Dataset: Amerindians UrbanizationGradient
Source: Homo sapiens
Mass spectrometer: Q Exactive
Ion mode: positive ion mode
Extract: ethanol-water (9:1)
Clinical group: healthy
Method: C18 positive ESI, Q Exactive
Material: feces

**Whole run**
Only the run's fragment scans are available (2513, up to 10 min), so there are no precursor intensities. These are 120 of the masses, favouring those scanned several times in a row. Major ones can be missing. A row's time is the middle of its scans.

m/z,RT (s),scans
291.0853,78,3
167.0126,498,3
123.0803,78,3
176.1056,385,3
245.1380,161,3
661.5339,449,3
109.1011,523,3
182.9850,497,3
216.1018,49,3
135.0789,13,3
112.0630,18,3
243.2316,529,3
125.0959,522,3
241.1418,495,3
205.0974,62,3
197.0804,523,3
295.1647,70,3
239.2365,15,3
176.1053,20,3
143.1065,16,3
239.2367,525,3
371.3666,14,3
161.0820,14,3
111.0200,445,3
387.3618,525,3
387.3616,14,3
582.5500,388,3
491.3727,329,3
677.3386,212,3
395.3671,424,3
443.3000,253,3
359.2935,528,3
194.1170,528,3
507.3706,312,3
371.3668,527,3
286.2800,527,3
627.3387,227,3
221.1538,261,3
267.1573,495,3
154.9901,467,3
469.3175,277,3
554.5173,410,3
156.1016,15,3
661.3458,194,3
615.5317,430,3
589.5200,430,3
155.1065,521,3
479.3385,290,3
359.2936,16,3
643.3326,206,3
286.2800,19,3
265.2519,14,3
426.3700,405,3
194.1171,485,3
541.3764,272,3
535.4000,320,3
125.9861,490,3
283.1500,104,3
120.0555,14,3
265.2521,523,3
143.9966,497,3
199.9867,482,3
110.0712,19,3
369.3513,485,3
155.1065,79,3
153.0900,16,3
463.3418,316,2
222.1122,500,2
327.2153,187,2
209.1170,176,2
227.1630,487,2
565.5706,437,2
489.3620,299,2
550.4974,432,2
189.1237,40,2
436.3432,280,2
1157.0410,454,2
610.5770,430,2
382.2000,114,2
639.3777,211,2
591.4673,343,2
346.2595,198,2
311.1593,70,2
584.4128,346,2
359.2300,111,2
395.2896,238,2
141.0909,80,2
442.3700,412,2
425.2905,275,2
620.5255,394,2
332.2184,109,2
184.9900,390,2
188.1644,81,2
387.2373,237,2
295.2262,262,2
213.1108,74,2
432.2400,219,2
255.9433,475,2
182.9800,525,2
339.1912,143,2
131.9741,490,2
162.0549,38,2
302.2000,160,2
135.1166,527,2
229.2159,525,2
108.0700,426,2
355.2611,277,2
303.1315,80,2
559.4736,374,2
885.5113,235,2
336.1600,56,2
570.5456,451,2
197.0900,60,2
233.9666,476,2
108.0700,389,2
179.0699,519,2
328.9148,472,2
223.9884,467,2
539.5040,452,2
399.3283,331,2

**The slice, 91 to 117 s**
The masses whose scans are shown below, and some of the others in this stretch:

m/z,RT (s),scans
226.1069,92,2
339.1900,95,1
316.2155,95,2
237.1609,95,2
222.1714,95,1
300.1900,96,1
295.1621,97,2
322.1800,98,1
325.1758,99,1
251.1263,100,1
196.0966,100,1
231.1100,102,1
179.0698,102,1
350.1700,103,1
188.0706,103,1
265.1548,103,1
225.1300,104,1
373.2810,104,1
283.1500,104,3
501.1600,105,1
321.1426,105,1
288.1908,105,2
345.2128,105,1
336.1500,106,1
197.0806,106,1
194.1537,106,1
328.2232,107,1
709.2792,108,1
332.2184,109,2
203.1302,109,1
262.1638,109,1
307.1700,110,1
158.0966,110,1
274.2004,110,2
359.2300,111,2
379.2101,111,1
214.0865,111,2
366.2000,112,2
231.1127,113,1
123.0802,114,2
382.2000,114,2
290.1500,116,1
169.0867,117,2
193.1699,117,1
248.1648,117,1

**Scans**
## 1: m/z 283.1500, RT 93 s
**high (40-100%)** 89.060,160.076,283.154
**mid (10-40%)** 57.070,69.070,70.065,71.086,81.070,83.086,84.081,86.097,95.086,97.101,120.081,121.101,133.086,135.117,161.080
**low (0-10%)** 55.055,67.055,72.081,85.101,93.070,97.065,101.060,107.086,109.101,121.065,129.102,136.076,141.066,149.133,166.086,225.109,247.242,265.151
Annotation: By mass alone: 109.101 C8H13+, 107.086 C8H11+, 97.101 C7H13+, 95.086 C7H11+, 93.070 C7H9+, 89.060 C4H9O2+, 86.097 C5H12N+, 85.101 C6H13+, 84.081 C5H10N+, 83.086 C6H11+, 81.070 C6H9+, 72.081 C4H10N+, 71.086 C5H11+, 70.065 C4H8N+, 69.070 C5H9+, 67.055 C5H7+, 57.070 C4H9+, 55.055 C4H7+.

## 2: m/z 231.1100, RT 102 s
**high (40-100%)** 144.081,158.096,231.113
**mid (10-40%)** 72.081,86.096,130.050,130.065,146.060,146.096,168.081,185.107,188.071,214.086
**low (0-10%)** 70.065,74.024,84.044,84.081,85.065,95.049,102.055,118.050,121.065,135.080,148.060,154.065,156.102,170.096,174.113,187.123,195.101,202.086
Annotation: Likely formula C13H14N2O2 ([M+H]+, ion C13H15N2O2+). Confidence 0.84.
Assigned peaks:
231.113 C13H15N2O2+ precursor
214.086 C13H12NO2+ (loss of NH3)
202.086 C12H12NO2+ (loss of CH3N)
188.071 C11H10NO2+ (loss of C2H5N)
187.123 C12H15N2+ (loss of CO2)
185.107 C12H13N2+ (loss of CH2O2)
170.096 C12H12N+ (loss of CH3NO2)
168.081 C12H10N+ (loss of CH5NO2)
158.096 C11H12N+ (loss of C2H3NO2)
154.065 C11H8N+ (loss of C2H7NO2)
146.096 C10H12N+ (loss of C3H3NO2)
146.060 C9H8NO+ (loss of C4H7NO)
144.081 C10H10N+ (loss of C3H5NO2)
135.080 C9H11O+ (loss of C4H4N2O)
130.065 C9H8N+ (loss of C4H7NO2)
121.065 C8H9O+ (loss of C5H6N2O)
102.055 C4H8NO2+ (loss of C9H7N)
95.049 C6H7O+ (loss of C7H8N2O)
85.065 C5H9O+ (loss of C8H6N2O)
84.081 C5H10N+ (loss of C8H5NO2)
84.044 C4H6NO+ (loss of C9H9NO)
74.024 C2H4NO2+ (loss of C11H11N)
72.081 C4H10N+ (loss of C9H5NO2)
70.065 C4H8N+ (loss of C9H7NO2)

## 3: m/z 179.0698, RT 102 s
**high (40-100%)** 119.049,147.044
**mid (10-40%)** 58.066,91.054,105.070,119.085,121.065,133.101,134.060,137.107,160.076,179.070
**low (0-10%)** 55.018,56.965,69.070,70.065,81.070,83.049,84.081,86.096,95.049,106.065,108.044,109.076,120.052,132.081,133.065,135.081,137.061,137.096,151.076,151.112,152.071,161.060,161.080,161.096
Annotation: Tentatively Methyl 4-hydroxycinnamate, COC(=O)C=Cc1ccc(O)cc1 or a related isomer (C10H10O3, [M+H]+). Confidence 0.61.
Assigned peaks:
179.070 C10H11O3+ precursor
161.060 C10H9O2+ (loss of H2O)
151.076 C9H11O2+ (loss of CO)
147.044 C9H7O2+ (loss of CH4O)
135.081 C9H11O+ (loss of CO2)
133.065 C9H9O+ (loss of CH2O2)
121.065 C8H9O+ (loss of C2H2O2)
119.049 C8H7O+ (loss of C2H4O2)
105.070 C8H9+ (loss of C2H2O3)
95.049 C6H7O+ (loss of C4H4O2)
91.054 C7H7+ (loss of C3H4O3)
83.049 C5H7O+ (loss of C5H4O2)
81.070 C6H9+ (loss of C4H2O3)
55.018 C3H3O+ (loss of C7H8O2)
Chance of each structure for C10H10O3 [M+H]+:
Methyl 4-hydroxycinnamate, COC(=O)C=Cc1ccc(O)cc1 (24%)
none of these (76%)

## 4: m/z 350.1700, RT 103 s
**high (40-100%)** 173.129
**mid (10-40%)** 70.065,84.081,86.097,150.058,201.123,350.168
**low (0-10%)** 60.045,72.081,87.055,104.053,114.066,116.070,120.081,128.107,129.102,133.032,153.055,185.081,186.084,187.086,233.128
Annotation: Ion formula probably C15H25N3NaO5+. Another ion of the same compound would help confirm this. Confidence 0.78.
Assigned peaks:
350.168 C15H25N3NaO5+ precursor
233.128 C13H17N2O2+
201.123 C9H17N2O3+ (loss of C6H8NNaO2)
187.086 C11H11N2O+
186.084 C5H13N3NaO3+ (loss of C10H12O2)
185.081 C9H13O4+ (loss of C6H12N3NaO)
173.129 C8H17N2O2+ (loss of C7H8NNaO3)
153.055 C8H9O3+ (loss of C7H16N3NaO2)
129.102 C6H13N2O+
128.107 C7H14NO+
120.081 C8H10N+
116.070 C5H10NO2+
114.066 C4H8N3O+
87.055 C3H7N2O+
86.097 C5H12N+
84.081 C5H10N+
72.081 C4H10N+
70.065 C4H8N+
60.045 C2H6NO+

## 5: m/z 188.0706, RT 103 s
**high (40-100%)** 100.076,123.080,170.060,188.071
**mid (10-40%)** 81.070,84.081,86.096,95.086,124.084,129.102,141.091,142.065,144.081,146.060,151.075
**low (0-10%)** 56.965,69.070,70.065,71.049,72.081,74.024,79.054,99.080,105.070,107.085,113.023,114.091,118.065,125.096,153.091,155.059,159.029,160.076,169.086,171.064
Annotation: The ion is C11H10NO2+.

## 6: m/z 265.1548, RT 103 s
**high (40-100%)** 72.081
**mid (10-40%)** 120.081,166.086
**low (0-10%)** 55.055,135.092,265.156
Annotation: C14H20N2O3, seen as [M+H]+. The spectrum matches Valylphenylalanine, CC(C)C(N)C(=O)NC(Cc1ccccc1)C(=O)O (MSI level 2). Compound class: Organic acids and derivatives / Carboxylic acids and derivatives.
Assigned peaks:
265.156 C14H21N2O3+ precursor
166.086 C9H12NO2+ (piece *NC(Cc1ccccc1)C(=O)O)
120.081 C8H10N+ phenylalanine immonium
72.081 C4H10N+ valine immonium
55.055 C4H7+

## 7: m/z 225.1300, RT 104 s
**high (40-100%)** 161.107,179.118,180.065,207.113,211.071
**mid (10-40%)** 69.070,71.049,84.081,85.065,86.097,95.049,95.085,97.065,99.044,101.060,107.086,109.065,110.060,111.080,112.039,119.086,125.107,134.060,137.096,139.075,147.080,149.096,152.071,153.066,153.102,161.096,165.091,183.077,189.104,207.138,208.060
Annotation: By mass alone: 119.086 C9H11+, 107.086 C8H11+, 95.085 C7H11+, 69.070 C5H9+.

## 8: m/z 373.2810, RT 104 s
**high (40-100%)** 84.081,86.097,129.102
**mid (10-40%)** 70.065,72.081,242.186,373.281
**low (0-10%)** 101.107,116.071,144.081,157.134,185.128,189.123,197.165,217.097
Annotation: Tentatively Lys-Ile-Leu, CCC(C)C(NC(=O)C(N)CCCCN)C(=O)NC(CC(C)C)C(=O)O or a related isomer (C18H36N4O4, [M+H]+). Confidence 0.52. Likely class: Polypeptides.
Assigned peaks:
373.281 C18H37N4O4+ precursor
242.186 C12H24N3O2+ (loss of C6H13NO2)
197.165 C11H21N2O+ (loss of C7H16N2O3)
189.123 C8H17N2O3+ (loss of C10H20N2O)
185.128 C9H17N2O2+ (loss of C9H20N2O2)
157.134 C8H17N2O+
144.081 C10H10N+
129.102 C6H13N2O+
116.071 C5H10NO2+
101.107 C5H13N2+
86.097 C5H12N+
84.081 C5H10N+
72.081 C4H10N+
70.065 C4H8N+

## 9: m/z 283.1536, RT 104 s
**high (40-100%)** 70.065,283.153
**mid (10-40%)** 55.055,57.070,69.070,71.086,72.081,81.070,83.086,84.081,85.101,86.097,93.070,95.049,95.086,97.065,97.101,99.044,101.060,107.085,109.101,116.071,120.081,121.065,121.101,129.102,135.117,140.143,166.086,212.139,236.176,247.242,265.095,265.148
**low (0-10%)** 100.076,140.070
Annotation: By mass alone: 140.143 C9H18N+, 120.081 C8H10N+, 116.071 C5H10NO2+, 109.101 C8H13+, 107.085 C8H11+, 97.101 C7H13+, 95.086 C7H11+, 93.070 C7H9+, 86.097 C5H12N+, 85.101 C6H13+, 84.081 C5H10N+, 83.086 C6H11+, 81.070 C6H9+, 72.081 C4H10N+, 71.086 C5H11+, 70.065 C4H8N+, 69.070 C5H9+, 57.070 C4H9+, 55.055 C4H7+.

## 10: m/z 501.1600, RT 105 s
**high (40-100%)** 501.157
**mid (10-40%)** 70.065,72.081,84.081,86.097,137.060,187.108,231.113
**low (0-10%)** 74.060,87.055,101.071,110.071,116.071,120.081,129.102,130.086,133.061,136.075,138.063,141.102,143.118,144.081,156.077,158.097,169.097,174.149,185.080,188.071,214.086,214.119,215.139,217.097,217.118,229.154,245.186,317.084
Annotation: By mass alone: 158.097 C11H12N+, 144.081 C10H10N+, 116.071 C5H10NO2+, 101.071 C4H9N2O+, 87.055 C3H7N2O+, 86.097 C5H12N+, 84.081 C5H10N+, 72.081 C4H10N+, 70.065 C4H8N+.

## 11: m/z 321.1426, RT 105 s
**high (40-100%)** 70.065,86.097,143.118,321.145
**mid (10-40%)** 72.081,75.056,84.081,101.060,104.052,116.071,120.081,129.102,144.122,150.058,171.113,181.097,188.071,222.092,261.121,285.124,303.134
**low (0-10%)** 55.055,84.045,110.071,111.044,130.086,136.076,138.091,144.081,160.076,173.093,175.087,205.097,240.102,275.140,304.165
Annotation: Ion formula probably C16H21N2O5+. This spectrum alone may not be enough to confirm it. Confidence 0.53.
Assigned peaks:
321.145 C16H21N2O5+ precursor
303.134 C16H19N2O4+ (loss of H2O)
285.124 C16H17N2O3+ (loss of 2 H2O)
275.140 C15H19N2O3+ (loss of CH2O2)
261.121 C14H17N2O3+ (loss of C2H4O2)
240.102 C15H14NO2+
222.092 C15H12NO+
205.097 C11H13N2O2+ (loss of C5H8O3)
188.071 C11H10NO2+ (loss of C5H11NO3)
181.097 C9H13N2O2+ (loss of C7H8O3)
175.087 C10H11N2O+ (loss of C6H10O4)
173.093 C7H13N2O3+ (loss of C9H8O2)
171.113 C8H15N2O2+ (loss of C8H6O3)
160.076 C10H10NO+ (loss of C6H11NO4)
144.081 C10H10N+ (loss of C6H11NO5)
143.118 C7H15N2O+ (loss of C9H6O4)
138.091 C8H12NO+ (loss of C8H9NO4)
136.076 C8H10NO+ (loss of C8H11NO4)
130.086 C6H12NO2+ (loss of C10H9NO3)
129.102 C6H13N2O+ (loss of C10H8O4)
120.081 C8H10N+
116.071 C5H10NO2+
111.044 C6H7O2+
101.060 C5H9O2+
86.097 C5H12N+
84.081 C5H10N+
84.045 C4H6NO+
75.056 C2H7N2O+
72.081 C4H10N+
70.065 C4H8N+
55.055 C4H7+

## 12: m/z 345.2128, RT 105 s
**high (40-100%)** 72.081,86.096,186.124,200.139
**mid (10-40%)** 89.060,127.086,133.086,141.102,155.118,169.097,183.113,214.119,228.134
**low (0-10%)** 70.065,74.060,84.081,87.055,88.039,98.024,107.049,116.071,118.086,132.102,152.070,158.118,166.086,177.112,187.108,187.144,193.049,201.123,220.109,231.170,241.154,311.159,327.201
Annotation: Likely formula C15H28N4O5 ([M+H]+, ion C15H29N4O5+). Confidence 0.98.
Assigned peaks:
327.201 C15H27N4O4+ (loss of H2O)
241.154 C12H21N2O3+ (loss of C3H8N2O2)
231.170 C11H23N2O3+ (loss of C4H6N2O2)
228.134 C10H18N3O3+ (loss of C5H11NO2)
214.119 C9H16N3O3+ (loss of C6H13NO2)
201.123 C9H17N2O3+ (loss of C6H12N2O2)
200.139 C9H18N3O2+ (loss of C6H11NO3)
187.144 C9H19N2O2+ (loss of C6H10N2O3)
187.108 C8H15N2O3+ (loss of C7H14N2O2)
186.124 C8H16N3O2+ (loss of C7H13NO3)
183.113 C9H15N2O2+ (loss of C6H14N2O3)
169.097 C8H13N2O2+ (loss of C7H16N2O3)
166.086 C9H12NO2+ (loss of C6H17N3O3)
158.118 C8H16NO2+ (loss of C7H13N3O3)
155.118 C8H15N2O+ (loss of C7H14N2O4)
152.070 C8H10NO2+ (loss of C7H19N3O3)
141.102 C7H13N2O+
132.102 C6H14NO2+
127.086 C6H11N2O+
118.086 C5H12NO2+
116.071 C5H10NO2+
107.049 C7H7O+
98.024 C4H4NO2+
89.060 C4H9O2+
88.039 C3H6NO2+
87.055 C3H7N2O+
86.096 C5H12N+
84.081 C5H10N+
74.060 C3H8NO+
72.081 C4H10N+
70.065 C4H8N+

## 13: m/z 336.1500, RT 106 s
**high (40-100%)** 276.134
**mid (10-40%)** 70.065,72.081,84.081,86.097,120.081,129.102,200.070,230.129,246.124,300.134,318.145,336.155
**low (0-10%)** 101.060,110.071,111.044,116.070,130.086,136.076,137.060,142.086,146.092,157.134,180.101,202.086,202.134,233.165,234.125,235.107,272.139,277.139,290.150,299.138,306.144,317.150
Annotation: Reads as metal adduct ion. Confidence 0.52.

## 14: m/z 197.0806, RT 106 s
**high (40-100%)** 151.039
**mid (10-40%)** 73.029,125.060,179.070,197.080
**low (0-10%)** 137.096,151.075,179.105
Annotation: Tentatively beta-Hydroxypropiovanillone, COc1cc(C(=O)CCO)ccc1O (C10H12O4, [M+H]+). Confidence 0.56. Likely class: Organooxygen compounds.
Assigned peaks:
197.080 C10H13O4+ precursor
179.070 C10H11O3+ (loss of H2O)
151.075 C9H11O2+ (loss of CH2O2)
151.039 C8H7O3+ (loss of C2H6O)
125.060 C7H9O2+ (loss of C3H4O2)
73.029 C3H5O2+ (loss of C7H8O2)
Chance of each structure for C10H12O4 [M+H]+:
beta-Hydroxypropiovanillone, COc1cc(C(=O)CCO)ccc1O (56%)
3-hydroxy-1-(3-hydroxy-4-methoxyphenyl)propan-1-one, COc1ccc(C(=O)CCO)cc1O (3%)
none of these (41%)

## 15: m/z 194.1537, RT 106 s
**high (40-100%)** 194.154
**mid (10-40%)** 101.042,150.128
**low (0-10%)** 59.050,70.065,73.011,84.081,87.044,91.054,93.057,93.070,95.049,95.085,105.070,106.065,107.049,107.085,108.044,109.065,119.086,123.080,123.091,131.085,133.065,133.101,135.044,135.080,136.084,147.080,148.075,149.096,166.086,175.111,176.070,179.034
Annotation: Ion formula probably C12H20NO+. Confidence 0.70.
Assigned peaks:
194.154 C12H20NO+ precursor
150.128 C10H16N+ (loss of C2H4O)
149.096 C10H13O+ (loss of C2H7N)
135.080 C9H11O+ (loss of C3H9N)
131.085 C10H11+
123.080 C8H11O+ (loss of C4H9N)
119.086 C9H11+ (loss of C3H9NO)
109.065 C7H9O+ (loss of C5H11N)
108.044 C6H6NO+ (loss of C6H14)
107.085 C8H11+ (loss of C4H9NO)
107.049 C7H7O+ (loss of C5H13N)
106.065 C7H8N+ (loss of C5H12O)
105.070 C8H9+ (loss of C4H11NO)
95.085 C7H11+ (loss of C5H9NO)
95.049 C6H7O+ (loss of C6H13N)
93.070 C7H9+ (loss of C5H11NO)
91.054 C7H7+ (loss of C5H13NO)
84.081 C5H10N+ (loss of C7H10O)
70.065 C4H8N+ (loss of C8H12O)
59.050 C3H7O+ (loss of C9H13N)

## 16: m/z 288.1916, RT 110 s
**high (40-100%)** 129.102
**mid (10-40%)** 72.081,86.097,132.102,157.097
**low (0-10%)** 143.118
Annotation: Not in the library, but it fragments like ValylIsoleucine (CCC(C)C(NC(=O)C(N)C(C)C)C(=O)O) offset by +57.0215 = +C2H3NO. That gives C13H25N3O4 ([M+H]+). The formula is firmer than the structure.
Assigned peaks:
143.118 C7H15N2O+ (loss of C6H11NO3)
132.102 C6H14NO2+ (loss of C7H12N2O2)
129.102 C6H13N2O+ (loss of C7H13NO3)
86.097 C5H12N+
72.081 C4H10N+

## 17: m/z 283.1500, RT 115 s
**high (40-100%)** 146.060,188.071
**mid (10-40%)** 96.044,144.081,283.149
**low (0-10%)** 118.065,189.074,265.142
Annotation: Ion formula probably C13H24NaO5+. A better scan would help confirm this. Much of the strong signal is not assigned to this ion.

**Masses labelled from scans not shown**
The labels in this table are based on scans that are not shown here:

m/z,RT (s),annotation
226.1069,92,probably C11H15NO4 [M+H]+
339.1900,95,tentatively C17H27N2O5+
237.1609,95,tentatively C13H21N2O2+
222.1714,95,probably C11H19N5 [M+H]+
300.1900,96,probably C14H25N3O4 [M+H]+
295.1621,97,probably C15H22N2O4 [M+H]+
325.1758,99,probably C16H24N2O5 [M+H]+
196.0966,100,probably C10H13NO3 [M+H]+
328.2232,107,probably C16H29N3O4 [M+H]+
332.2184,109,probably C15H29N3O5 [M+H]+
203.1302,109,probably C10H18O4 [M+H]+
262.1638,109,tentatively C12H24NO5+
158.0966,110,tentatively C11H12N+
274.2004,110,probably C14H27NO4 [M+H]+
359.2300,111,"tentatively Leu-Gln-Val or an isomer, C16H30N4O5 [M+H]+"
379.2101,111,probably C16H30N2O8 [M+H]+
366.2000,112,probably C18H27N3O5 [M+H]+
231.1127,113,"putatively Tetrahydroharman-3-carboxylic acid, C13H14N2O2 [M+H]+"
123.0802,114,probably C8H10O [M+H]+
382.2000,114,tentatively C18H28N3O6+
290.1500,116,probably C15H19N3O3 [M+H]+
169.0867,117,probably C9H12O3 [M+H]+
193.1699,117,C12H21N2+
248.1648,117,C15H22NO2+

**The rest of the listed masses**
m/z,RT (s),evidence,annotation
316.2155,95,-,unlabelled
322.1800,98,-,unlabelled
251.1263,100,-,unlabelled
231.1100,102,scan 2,probably C13H14N2O2 [M+H]+
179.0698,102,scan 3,"tentatively Methyl 4-hydroxycinnamate or an isomer, C10H10O3 [M+H]+"
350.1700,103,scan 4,tentatively C15H25N3NaO5+
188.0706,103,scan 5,probably C11H10NO2+
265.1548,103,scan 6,"putatively Valylphenylalanine, C14H20N2O3 [M+H]+"
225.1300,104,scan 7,unlabelled
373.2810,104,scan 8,"tentatively Lys-Ile-Leu or an isomer, C18H36N4O4 [M+H]+"
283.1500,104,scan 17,tentatively C13H24NaO5+ (the spectrum may be mixed)
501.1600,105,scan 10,unlabelled
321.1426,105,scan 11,tentatively C16H21N2O5+
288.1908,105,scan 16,probably C13H25N3O4 [M+H]+
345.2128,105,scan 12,probably C15H28N4O5 [M+H]+
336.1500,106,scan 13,probably a metal adduct ion
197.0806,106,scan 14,"tentatively beta-Hydroxypropiovanillone, C10H12O4 [M+H]+"
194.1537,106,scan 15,tentatively C12H20NO+
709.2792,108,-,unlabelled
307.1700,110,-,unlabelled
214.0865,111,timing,probably [M+H-NH3]+ of the molecule that gives 231.1127 (putatively Tetrahydroharman-3-carboxylic acid)

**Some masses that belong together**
- At 113 s, 2 masses probably come from one molecule, putatively Tetrahydroharman-3-carboxylic acid (C13H14N2O2): 231.1127 [M+H]+ and 214.0865 [M+H-NH3]+.